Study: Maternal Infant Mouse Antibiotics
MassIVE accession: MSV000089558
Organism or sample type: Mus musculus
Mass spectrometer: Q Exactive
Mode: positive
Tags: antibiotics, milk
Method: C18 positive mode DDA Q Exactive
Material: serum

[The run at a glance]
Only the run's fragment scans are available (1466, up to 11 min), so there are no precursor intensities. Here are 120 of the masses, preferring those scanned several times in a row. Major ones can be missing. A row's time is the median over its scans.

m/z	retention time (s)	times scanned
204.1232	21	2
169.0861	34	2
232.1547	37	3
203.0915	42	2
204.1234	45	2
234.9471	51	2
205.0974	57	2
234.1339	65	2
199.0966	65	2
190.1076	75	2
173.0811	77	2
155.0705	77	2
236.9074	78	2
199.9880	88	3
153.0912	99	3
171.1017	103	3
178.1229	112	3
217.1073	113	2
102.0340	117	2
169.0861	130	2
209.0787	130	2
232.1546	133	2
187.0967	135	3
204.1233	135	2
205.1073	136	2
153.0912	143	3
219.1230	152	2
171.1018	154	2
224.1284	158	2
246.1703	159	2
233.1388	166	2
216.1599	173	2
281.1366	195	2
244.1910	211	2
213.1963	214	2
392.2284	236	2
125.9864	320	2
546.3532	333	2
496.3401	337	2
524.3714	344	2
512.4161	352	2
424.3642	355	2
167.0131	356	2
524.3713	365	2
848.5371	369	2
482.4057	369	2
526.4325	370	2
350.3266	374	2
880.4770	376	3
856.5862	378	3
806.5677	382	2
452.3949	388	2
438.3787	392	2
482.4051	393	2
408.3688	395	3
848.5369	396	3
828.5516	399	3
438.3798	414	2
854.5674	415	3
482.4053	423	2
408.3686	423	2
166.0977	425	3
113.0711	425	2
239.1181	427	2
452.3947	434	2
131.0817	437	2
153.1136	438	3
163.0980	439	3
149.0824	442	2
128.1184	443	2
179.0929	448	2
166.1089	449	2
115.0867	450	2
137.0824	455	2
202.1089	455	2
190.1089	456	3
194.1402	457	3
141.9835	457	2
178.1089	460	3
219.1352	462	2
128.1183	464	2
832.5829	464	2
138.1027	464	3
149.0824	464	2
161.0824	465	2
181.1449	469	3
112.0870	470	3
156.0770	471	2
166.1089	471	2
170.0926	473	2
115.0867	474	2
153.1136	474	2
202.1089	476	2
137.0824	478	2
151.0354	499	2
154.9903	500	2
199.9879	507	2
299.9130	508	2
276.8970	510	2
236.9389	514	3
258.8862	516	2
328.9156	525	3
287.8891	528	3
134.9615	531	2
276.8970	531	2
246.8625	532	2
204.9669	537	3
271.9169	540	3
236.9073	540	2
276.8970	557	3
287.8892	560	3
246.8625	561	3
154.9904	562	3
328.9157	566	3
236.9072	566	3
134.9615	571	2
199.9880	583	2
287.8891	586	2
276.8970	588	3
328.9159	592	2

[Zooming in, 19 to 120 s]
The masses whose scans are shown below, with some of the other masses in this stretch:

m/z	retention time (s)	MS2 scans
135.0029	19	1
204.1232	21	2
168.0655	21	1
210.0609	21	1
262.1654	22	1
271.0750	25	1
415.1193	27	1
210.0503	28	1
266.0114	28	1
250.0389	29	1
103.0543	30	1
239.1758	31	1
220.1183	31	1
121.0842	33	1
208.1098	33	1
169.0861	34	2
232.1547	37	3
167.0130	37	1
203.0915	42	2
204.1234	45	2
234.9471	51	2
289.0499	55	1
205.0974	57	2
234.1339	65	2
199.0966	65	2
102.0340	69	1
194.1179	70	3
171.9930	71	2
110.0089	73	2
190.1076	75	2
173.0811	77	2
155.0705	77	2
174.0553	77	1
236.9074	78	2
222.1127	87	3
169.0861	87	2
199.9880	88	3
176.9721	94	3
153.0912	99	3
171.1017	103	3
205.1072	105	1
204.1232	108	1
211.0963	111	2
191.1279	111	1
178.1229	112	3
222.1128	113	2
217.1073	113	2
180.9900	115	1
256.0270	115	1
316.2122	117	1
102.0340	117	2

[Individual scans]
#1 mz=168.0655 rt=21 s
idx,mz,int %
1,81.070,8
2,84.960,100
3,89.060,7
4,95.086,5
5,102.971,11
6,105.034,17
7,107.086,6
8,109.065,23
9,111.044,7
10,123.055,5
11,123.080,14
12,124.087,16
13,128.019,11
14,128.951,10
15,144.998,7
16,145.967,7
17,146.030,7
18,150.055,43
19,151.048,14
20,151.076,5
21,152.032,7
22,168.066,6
C8H10NO3+; most likely C8H9NO3 as [M+H]+. No structure assigned. Much of the strong signal is not assigned to this ion.

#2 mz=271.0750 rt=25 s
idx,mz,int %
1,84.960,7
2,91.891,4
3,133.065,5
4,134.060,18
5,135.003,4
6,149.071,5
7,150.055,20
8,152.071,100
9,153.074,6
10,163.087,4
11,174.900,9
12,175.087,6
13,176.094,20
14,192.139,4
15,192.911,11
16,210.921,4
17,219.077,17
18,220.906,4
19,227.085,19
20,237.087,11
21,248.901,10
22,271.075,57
Tentative composition C11H15N2O4S+.
Ranked candidates for C11H14N2O4S [M+H]+:
- Cc1ncc(CO)c(C2NC(C(=O)O)CS2)c1O: 0.49
- something else: 0.51
Annotated peaks:
- 271.075 C11H15N2O4S+ (precursor)
- 237.087 C11H13N2O4+ (loss of H2S)
- 227.085 C10H15N2O2S+ (loss of CO2)
- 219.077 C11H11N2O3+
- 176.094 C10H12N2O+•
- 175.087 C10H11N2O+ (loss of CH4O3S)
- 152.071 C8H10NO2+ (loss of C3H5NO2S)
- 150.055 C8H8NO2+ (loss of C3H7NO2S)
- 149.071 C8H9N2O+ (loss of C3H6O3S)
- 134.060 C8H8NO+ (loss of C3H7NO3S)
- 133.065 C9H9O+ (loss of C2H6N2O3S)

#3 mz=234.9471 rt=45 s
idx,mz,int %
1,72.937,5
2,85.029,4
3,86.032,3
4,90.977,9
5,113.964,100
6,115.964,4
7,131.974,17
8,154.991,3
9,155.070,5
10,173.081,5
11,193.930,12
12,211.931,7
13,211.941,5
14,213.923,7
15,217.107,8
Reads as inorganic or metal-containing ion.

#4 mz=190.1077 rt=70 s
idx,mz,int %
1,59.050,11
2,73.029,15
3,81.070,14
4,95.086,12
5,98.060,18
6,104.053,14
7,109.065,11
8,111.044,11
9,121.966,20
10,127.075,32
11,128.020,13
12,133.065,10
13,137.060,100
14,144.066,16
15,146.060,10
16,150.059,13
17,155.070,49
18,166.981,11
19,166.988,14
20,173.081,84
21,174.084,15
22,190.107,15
The ion is C8H16NO4+.
Annotated peaks:
- 190.107 C8H16NO4+ (precursor)
- 173.081 C8H13O4+ (loss of NH3)
- 155.070 C8H11O3+ (loss of H2O + NH3)
- 137.060 C8H9O2+ (loss of 2 H2O + NH3)
- 127.075 C7H11O2+ (loss of CH5NO2)
- 111.044 C6H7O2+
- 109.065 C7H9O+
- 95.086 C7H11+ (loss of CH5NO4)
- 81.070 C6H9+ (loss of C2H7NO4)
- 73.029 C3H5O2+ (loss of C5H11NO2)
- 59.050 C3H7O+ (loss of C5H9NO3)

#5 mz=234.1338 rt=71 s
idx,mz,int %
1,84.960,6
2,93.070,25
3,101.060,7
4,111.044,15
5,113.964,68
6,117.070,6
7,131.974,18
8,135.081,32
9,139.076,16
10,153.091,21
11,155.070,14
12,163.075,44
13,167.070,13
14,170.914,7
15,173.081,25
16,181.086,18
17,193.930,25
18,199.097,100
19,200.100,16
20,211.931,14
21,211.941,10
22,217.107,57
C10H20NO5+; most likely C10H16O5 as [M+NH4]+. No structure assigned.
Annotated peaks:
- 217.107 C10H17O5+ (loss of NH3)
- 199.097 C10H15O4+ (loss of H2O + NH3)
- 181.086 C10H13O3+ (loss of 2 H2O + NH3)
- 173.081 C8H13O4+ (loss of C2H7NO)
- 167.070 C9H11O3+
- 163.075 C10H11O2+
- 155.070 C8H11O3+
- 153.091 C9H13O2+
- 139.076 C8H11O2+
- 135.081 C9H11O+
- 117.070 C9H9+
- 111.044 C6H7O2+
- 101.060 C5H9O2+ (loss of C5H11NO3)
- 93.070 C7H9+

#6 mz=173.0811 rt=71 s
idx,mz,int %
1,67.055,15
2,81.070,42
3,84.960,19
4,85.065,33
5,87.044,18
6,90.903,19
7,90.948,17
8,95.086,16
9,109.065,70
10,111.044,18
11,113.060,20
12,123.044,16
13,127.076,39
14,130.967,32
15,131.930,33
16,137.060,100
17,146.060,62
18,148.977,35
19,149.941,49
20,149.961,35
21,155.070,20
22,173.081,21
The ion is C8H13O4+.
Annotated peaks:
- 173.081 C8H13O4+ (precursor)
- 155.070 C8H11O3+ (loss of H2O)
- 137.060 C8H9O2+ (loss of 2 H2O)
- 127.076 C7H11O2+ (loss of CH2O2)
- 123.044 C7H7O2+
- 113.060 C6H9O2+ (loss of C2H4O2)
- 111.044 C6H7O2+ (loss of C2H6O2)
- 109.065 C7H9O+ (loss of CH2O2 + H2O)
- 95.086 C7H11+ (loss of CH2O4)
- 87.044 C4H7O2+ (loss of C4H6O2)
- 85.065 C5H9O+ (loss of C3H4O3)
- 81.070 C6H9+ (loss of C2H4O4)
- 67.055 C5H7+ (loss of C3H6O4)

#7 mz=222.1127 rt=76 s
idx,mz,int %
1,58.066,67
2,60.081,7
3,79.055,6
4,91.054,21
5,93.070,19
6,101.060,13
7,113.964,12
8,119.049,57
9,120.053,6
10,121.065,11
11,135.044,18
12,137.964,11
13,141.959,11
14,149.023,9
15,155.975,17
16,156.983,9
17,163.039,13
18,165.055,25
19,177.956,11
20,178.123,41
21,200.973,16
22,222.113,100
The ion is C12H16NO3+.
Annotated peaks:
- 222.113 C12H16NO3+ (precursor)
- 178.123 C11H16NO+ (loss of CO2)
- 165.055 C9H9O3+ (loss of C3H7N)
- 163.039 C9H7O3+ (loss of C3H9N)
- 149.023 C8H5O3+ (loss of C4H11N)
- 135.044 C8H7O2+ (loss of C4H9NO)
- 121.065 C8H9O+ (loss of C4H7NO2)
- 119.049 C8H7O+ (loss of C4H9NO2)
- 101.060 C5H9O2+ (loss of C7H7NO)
- 93.070 C7H9+ (loss of C5H7NO3)
- 91.054 C7H7+ (loss of C5H9NO3)
- 79.055 C6H7+ (loss of C6H9NO3)
- 60.081 C3H10N+ (loss of C9H6O3)
- 58.066 C3H8N+ (loss of C9H8O3)

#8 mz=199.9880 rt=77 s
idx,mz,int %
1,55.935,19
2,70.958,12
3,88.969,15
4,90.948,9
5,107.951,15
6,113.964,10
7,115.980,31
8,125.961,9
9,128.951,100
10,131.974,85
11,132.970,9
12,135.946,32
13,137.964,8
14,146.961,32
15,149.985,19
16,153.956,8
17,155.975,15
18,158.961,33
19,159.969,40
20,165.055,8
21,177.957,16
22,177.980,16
Reads as inorganic or metal-containing ion.

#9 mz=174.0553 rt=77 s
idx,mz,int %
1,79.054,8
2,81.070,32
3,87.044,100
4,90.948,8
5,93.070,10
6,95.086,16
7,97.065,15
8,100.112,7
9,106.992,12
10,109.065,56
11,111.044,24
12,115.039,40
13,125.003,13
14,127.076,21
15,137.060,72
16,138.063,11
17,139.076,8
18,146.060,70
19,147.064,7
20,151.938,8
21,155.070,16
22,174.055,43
C10H8NO2+; most likely C10H7NO2 as [M+H]+. No structure assigned.

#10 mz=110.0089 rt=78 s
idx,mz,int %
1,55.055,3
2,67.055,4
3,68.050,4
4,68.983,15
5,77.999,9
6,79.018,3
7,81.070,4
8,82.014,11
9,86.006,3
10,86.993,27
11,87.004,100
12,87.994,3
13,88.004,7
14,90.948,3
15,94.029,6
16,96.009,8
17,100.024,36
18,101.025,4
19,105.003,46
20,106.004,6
Reads as magnesium adduct ion (MgC3H4NO2+).

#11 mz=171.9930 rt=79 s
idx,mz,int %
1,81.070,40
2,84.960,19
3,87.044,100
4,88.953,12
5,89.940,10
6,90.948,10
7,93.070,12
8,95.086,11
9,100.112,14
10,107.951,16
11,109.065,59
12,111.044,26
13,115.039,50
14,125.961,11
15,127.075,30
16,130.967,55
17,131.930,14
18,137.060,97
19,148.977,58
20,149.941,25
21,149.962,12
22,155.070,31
Reads as iron adduct ion (FeC4H8N2O2+).

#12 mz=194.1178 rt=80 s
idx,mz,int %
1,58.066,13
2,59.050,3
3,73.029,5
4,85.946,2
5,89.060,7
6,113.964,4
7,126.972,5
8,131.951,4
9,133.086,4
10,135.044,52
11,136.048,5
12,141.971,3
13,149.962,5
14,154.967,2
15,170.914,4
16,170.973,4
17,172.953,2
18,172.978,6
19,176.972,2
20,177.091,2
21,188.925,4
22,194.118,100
Tentative composition C11H16NO2+.
Ranked candidates for C11H16NO2 [M]+:
- (3-carboxyphenyl)methyl-trimethylazanium, C[N+](C)(C)Cc1cccc(C(=O)O)c1: 0.37
- (4-carboxyphenyl)methyl-trimethylazanium, C[N+](C)(C)Cc1ccc(C(=O)O)cc1: 0.05
- something else: 0.58
Annotated peaks:
- 194.118 C11H16NO2+ (precursor)
- 177.091 C11H13O2+ (loss of NH3)
- 135.044 C8H7O2+ (loss of C3H9N)
- 73.029 C3H5O2+ (loss of C8H11N)
- 59.050 C3H7O+ (loss of C8H9NO)
- 58.066 C3H8N+ (loss of C8H8O2)

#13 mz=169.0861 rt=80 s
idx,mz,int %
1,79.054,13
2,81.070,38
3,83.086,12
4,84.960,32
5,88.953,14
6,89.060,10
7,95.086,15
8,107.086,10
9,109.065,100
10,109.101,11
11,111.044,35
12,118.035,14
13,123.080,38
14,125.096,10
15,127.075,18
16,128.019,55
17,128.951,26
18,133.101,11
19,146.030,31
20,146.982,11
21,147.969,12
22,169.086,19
C9H13O3+; most likely C9H12O3 as [M+H]+. No structure assigned.
Ranked candidates for C9H12O3 [M+H]+:
- 3,5-dimethyl-5-(2-oxopropyl)furan-2-one, CC(=O)CC1(C)C=C(C)C(=O)O1: 0.19
- 3-methyl-2-(3-oxobutyl)-2H-furan-5-one, CC(=O)CCC1OC(=O)C=C1C: 0.08
- CC(=O)CCC1=C(C)COC1=O (in silico): 0.07
- CC(=O)CC1OC(=O)C(C)=C1C (in silico): 0.03
- something else: 0.63
Annotated peaks:
- 169.086 C9H13O3+ (precursor)
- 127.075 C7H11O2+ (loss of C2H2O)
- 125.096 C8H13O+ (loss of CO2)
- 123.080 C8H11O+ (loss of CH2O2)
- 111.044 C6H7O2+ (loss of C3H6O)
- 109.065 C7H9O+ (loss of C2H4O2)
- 107.086 C8H11+ (loss of CH2O3)
- 95.086 C7H11+ (loss of C2H2O3)
- 89.060 C4H9O2+ (loss of C5H4O)
- 83.086 C6H11+ (loss of C3H2O3)
- 81.070 C6H9+ (loss of C3H4O3)
- 79.054 C6H7+ (loss of C3H6O3)

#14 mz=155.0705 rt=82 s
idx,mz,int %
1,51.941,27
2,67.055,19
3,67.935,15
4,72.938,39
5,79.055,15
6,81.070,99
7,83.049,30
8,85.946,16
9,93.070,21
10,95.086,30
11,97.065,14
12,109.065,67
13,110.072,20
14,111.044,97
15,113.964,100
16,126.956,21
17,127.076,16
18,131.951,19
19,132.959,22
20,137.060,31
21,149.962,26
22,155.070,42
The ion is C8H11O3+.
Annotated peaks:
- 155.070 C8H11O3+ (precursor)
- 137.060 C8H9O2+ (loss of H2O)
- 127.076 C7H11O2+ (loss of CO)
- 111.044 C6H7O2+ (loss of C2H4O)
- 109.065 C7H9O+ (loss of CH2O2)
- 97.065 C6H9O+ (loss of C2H2O2)
- 93.070 C7H9+ (loss of CH2O3)
- 83.049 C5H7O+ (loss of C3H4O2)
- 81.070 C6H9+ (loss of C2H2O3)
- 79.055 C6H7+ (loss of C2H4O3)
- 67.055 C5H7+ (loss of C3H4O3)

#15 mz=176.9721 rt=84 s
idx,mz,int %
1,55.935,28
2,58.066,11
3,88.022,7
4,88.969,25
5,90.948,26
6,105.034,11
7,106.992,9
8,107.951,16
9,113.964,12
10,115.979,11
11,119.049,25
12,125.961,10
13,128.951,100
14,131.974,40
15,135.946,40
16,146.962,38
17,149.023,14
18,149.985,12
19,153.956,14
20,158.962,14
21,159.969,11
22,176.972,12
Reads as inorganic or metal-containing ion.

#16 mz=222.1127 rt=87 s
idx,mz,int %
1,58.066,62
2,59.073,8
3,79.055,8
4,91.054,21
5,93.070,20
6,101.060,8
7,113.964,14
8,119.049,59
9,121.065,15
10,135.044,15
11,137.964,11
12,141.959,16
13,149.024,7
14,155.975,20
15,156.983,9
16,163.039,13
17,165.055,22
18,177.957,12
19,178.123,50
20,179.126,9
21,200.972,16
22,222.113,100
The ion is C12H16NO3+.
Annotated peaks:
- 222.113 C12H16NO3+ (precursor)
- 178.123 C11H16NO+ (loss of CO2)
- 165.055 C9H9O3+ (loss of C3H7N)
- 163.039 C9H7O3+ (loss of C3H9N)
- 149.024 C8H5O3+ (loss of C4H11N)
- 135.044 C8H7O2+ (loss of C4H9NO)
- 121.065 C8H9O+ (loss of C4H7NO2)
- 119.049 C8H7O+ (loss of C4H9NO2)
- 101.060 C5H9O2+ (loss of C7H7NO)
- 93.070 C7H9+ (loss of C5H7NO3)
- 91.054 C7H7+ (loss of C5H9NO3)
- 79.055 C6H7+ (loss of C6H9NO3)
- 58.066 C3H8N+ (loss of C9H8O3)

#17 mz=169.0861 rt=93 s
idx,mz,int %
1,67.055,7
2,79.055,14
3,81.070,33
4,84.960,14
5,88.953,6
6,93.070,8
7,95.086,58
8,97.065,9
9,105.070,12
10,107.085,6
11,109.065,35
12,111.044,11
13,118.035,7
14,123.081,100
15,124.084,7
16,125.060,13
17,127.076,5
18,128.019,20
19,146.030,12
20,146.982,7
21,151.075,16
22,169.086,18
C9H13O3+; most likely C9H12O3 as [M+H]+. No structure assigned.
Annotated peaks:
- 169.086 C9H13O3+ (precursor)
- 151.075 C9H11O2+ (loss of H2O)
- 127.076 C7H11O2+ (loss of C2H2O)
- 125.060 C7H9O2+ (loss of C2H4O)
- 123.081 C8H11O+ (loss of CH2O2)
- 111.044 C6H7O2+ (loss of C3H6O)
- 109.065 C7H9O+ (loss of C2H4O2)
- 107.085 C8H11+ (loss of CH2O3)
- 105.070 C8H9+ (loss of CH2O2 + H2O)
- 97.065 C6H9O+ (loss of C3H4O2)
- 95.086 C7H11+ (loss of C2H2O3)
- 93.070 C7H9+ (loss of C2H4O3)
- 81.070 C6H9+ (loss of C3H4O3)
- 79.055 C6H7+ (loss of C3H6O3)
- 67.055 C5H7+ (loss of C4H6O3)

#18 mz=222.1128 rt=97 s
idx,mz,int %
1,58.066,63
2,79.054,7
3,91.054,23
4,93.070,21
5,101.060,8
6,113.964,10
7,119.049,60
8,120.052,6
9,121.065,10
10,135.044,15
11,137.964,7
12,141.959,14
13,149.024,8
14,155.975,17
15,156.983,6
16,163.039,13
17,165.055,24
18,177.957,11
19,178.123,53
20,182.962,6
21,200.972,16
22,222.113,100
The ion is C12H16NO3+.
Annotated peaks:
- 222.113 C12H16NO3+ (precursor)
- 178.123 C11H16NO+ (loss of CO2)
- 165.055 C9H9O3+ (loss of C3H7N)
- 163.039 C9H7O3+ (loss of C3H9N)
- 149.024 C8H5O3+ (loss of C4H11N)
- 135.044 C8H7O2+ (loss of C4H9NO)
- 121.065 C8H9O+ (loss of C4H7NO2)
- 119.049 C8H7O+ (loss of C4H9NO2)
- 101.060 C5H9O2+ (loss of C7H7NO)
- 93.070 C7H9+ (loss of C5H7NO3)
- 91.054 C7H7+ (loss of C5H9NO3)
- 79.054 C6H7+ (loss of C6H9NO3)
- 58.066 C3H8N+ (loss of C9H8O3)

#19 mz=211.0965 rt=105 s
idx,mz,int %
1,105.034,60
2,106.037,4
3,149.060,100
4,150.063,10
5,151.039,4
C11H15O4+; most likely C11H14O4 as [M+H]+. No structure assigned. Likely class: Benzene and substituted derivatives.
Ranked candidates for C11H14O4 [M+H]+:
- 2-(2-Hydroxyethoxy)ethyl benzoate, O=C(OCCOCCO)c1ccccc1: 0.57
- something else: 0.43
Annotated peaks:
- 151.039 C8H7O3+ (loss of C3H8O)
- 149.060 C9H9O2+ (loss of C2H6O2)
- 105.034 C7H5O+ (loss of C4H10O3)

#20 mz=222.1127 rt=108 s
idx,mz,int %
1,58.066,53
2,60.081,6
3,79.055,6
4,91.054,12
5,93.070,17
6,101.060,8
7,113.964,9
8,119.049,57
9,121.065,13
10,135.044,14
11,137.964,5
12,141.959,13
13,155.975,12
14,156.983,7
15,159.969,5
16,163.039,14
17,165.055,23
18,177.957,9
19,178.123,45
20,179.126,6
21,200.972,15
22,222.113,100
The ion is C12H16NO3+.
Annotated peaks:
- 222.113 C12H16NO3+ (precursor)
- 178.123 C11H16NO+ (loss of CO2)
- 165.055 C9H9O3+ (loss of C3H7N)
- 163.039 C9H7O3+ (loss of C3H9N)
- 135.044 C8H7O2+ (loss of C4H9NO)
- 121.065 C8H9O+ (loss of C4H7NO2)
- 119.049 C8H7O+ (loss of C4H9NO2)
- 101.060 C5H9O2+ (loss of C7H7NO)
- 93.070 C7H9+ (loss of C5H7NO3)
- 91.054 C7H7+ (loss of C5H9NO3)
- 79.055 C6H7+ (loss of C6H9NO3)
- 60.081 C3H10N+ (loss of C9H6O3)
- 58.066 C3H8N+ (loss of C9H8O3)

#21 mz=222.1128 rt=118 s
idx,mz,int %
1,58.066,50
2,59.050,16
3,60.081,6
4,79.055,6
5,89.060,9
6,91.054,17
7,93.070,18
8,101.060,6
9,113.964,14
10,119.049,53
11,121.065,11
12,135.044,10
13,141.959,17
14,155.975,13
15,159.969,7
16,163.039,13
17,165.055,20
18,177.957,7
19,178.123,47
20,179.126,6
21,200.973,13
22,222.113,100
The ion is C12H16NO3+.
Annotated peaks:
- 222.113 C12H16NO3+ (precursor)
- 178.123 C11H16NO+ (loss of CO2)
- 165.055 C9H9O3+ (loss of C3H7N)
- 163.039 C9H7O3+ (loss of C3H9N)
- 135.044 C8H7O2+ (loss of C4H9NO)
- 121.065 C8H9O+ (loss of C4H7NO2)
- 119.049 C8H7O+ (loss of C4H9NO2)
- 101.060 C5H9O2+ (loss of C7H7NO)
- 93.070 C7H9+ (loss of C5H7NO3)
- 91.054 C7H7+ (loss of C5H9NO3)
- 79.055 C6H7+ (loss of C6H9NO3)
- 60.081 C3H10N+ (loss of C9H6O3)
- 59.050 C3H7O+ (loss of C9H9NO2)
- 58.066 C3H8N+ (loss of C9H8O3)

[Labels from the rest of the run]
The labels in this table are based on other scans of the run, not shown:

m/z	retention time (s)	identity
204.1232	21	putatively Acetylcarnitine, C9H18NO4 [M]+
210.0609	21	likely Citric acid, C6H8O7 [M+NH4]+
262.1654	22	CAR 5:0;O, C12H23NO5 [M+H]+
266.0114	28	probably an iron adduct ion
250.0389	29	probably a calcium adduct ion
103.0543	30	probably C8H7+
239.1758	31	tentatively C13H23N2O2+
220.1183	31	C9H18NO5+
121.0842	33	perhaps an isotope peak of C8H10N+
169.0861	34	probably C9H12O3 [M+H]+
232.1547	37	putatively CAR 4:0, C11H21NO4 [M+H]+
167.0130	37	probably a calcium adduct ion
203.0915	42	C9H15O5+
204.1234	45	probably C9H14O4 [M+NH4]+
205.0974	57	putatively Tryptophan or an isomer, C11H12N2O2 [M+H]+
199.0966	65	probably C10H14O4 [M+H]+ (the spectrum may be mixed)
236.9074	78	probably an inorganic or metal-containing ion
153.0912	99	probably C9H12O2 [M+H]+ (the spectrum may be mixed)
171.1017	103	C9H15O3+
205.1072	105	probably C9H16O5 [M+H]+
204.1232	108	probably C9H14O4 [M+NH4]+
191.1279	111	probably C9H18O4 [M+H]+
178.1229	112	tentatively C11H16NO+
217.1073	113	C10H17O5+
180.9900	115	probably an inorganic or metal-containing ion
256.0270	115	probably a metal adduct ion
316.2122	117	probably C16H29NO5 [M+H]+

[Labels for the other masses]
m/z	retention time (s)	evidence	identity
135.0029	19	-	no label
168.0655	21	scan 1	probably C8H9NO3 [M+H]+ (the spectrum may be mixed)
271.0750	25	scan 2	tentatively C11H15N2O4S+
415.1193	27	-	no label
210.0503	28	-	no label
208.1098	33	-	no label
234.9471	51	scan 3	probably an inorganic or metal-containing ion
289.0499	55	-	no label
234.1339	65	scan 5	probably C10H16O5 [M+NH4]+
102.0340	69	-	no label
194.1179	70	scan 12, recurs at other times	tentatively C11H16NO2+ (perhaps background, or a peak's tail)
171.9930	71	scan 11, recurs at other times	probably an iron adduct ion (perhaps background, or a peak's tail)
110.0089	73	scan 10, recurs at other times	probably a magnesium adduct ion (perhaps background, or a peak's tail)
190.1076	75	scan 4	C8H16NO4+
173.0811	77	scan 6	C8H13O4+
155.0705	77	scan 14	C8H11O3+
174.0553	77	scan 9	probably C10H7NO2 [M+H]+
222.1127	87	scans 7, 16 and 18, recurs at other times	C12H16NO3+ (perhaps background, or a peak's tail)
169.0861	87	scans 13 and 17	probably C9H12O3 [M+H]+
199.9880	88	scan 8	probably an inorganic or metal-containing ion
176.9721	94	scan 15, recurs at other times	probably an inorganic or metal-containing ion (perhaps background, or a peak's tail)
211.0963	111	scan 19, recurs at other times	probably C11H14O4 [M+H]+ (perhaps background, or a peak's tail)
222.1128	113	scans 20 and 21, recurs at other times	C12H16NO3+ (perhaps background, or a peak's tail)
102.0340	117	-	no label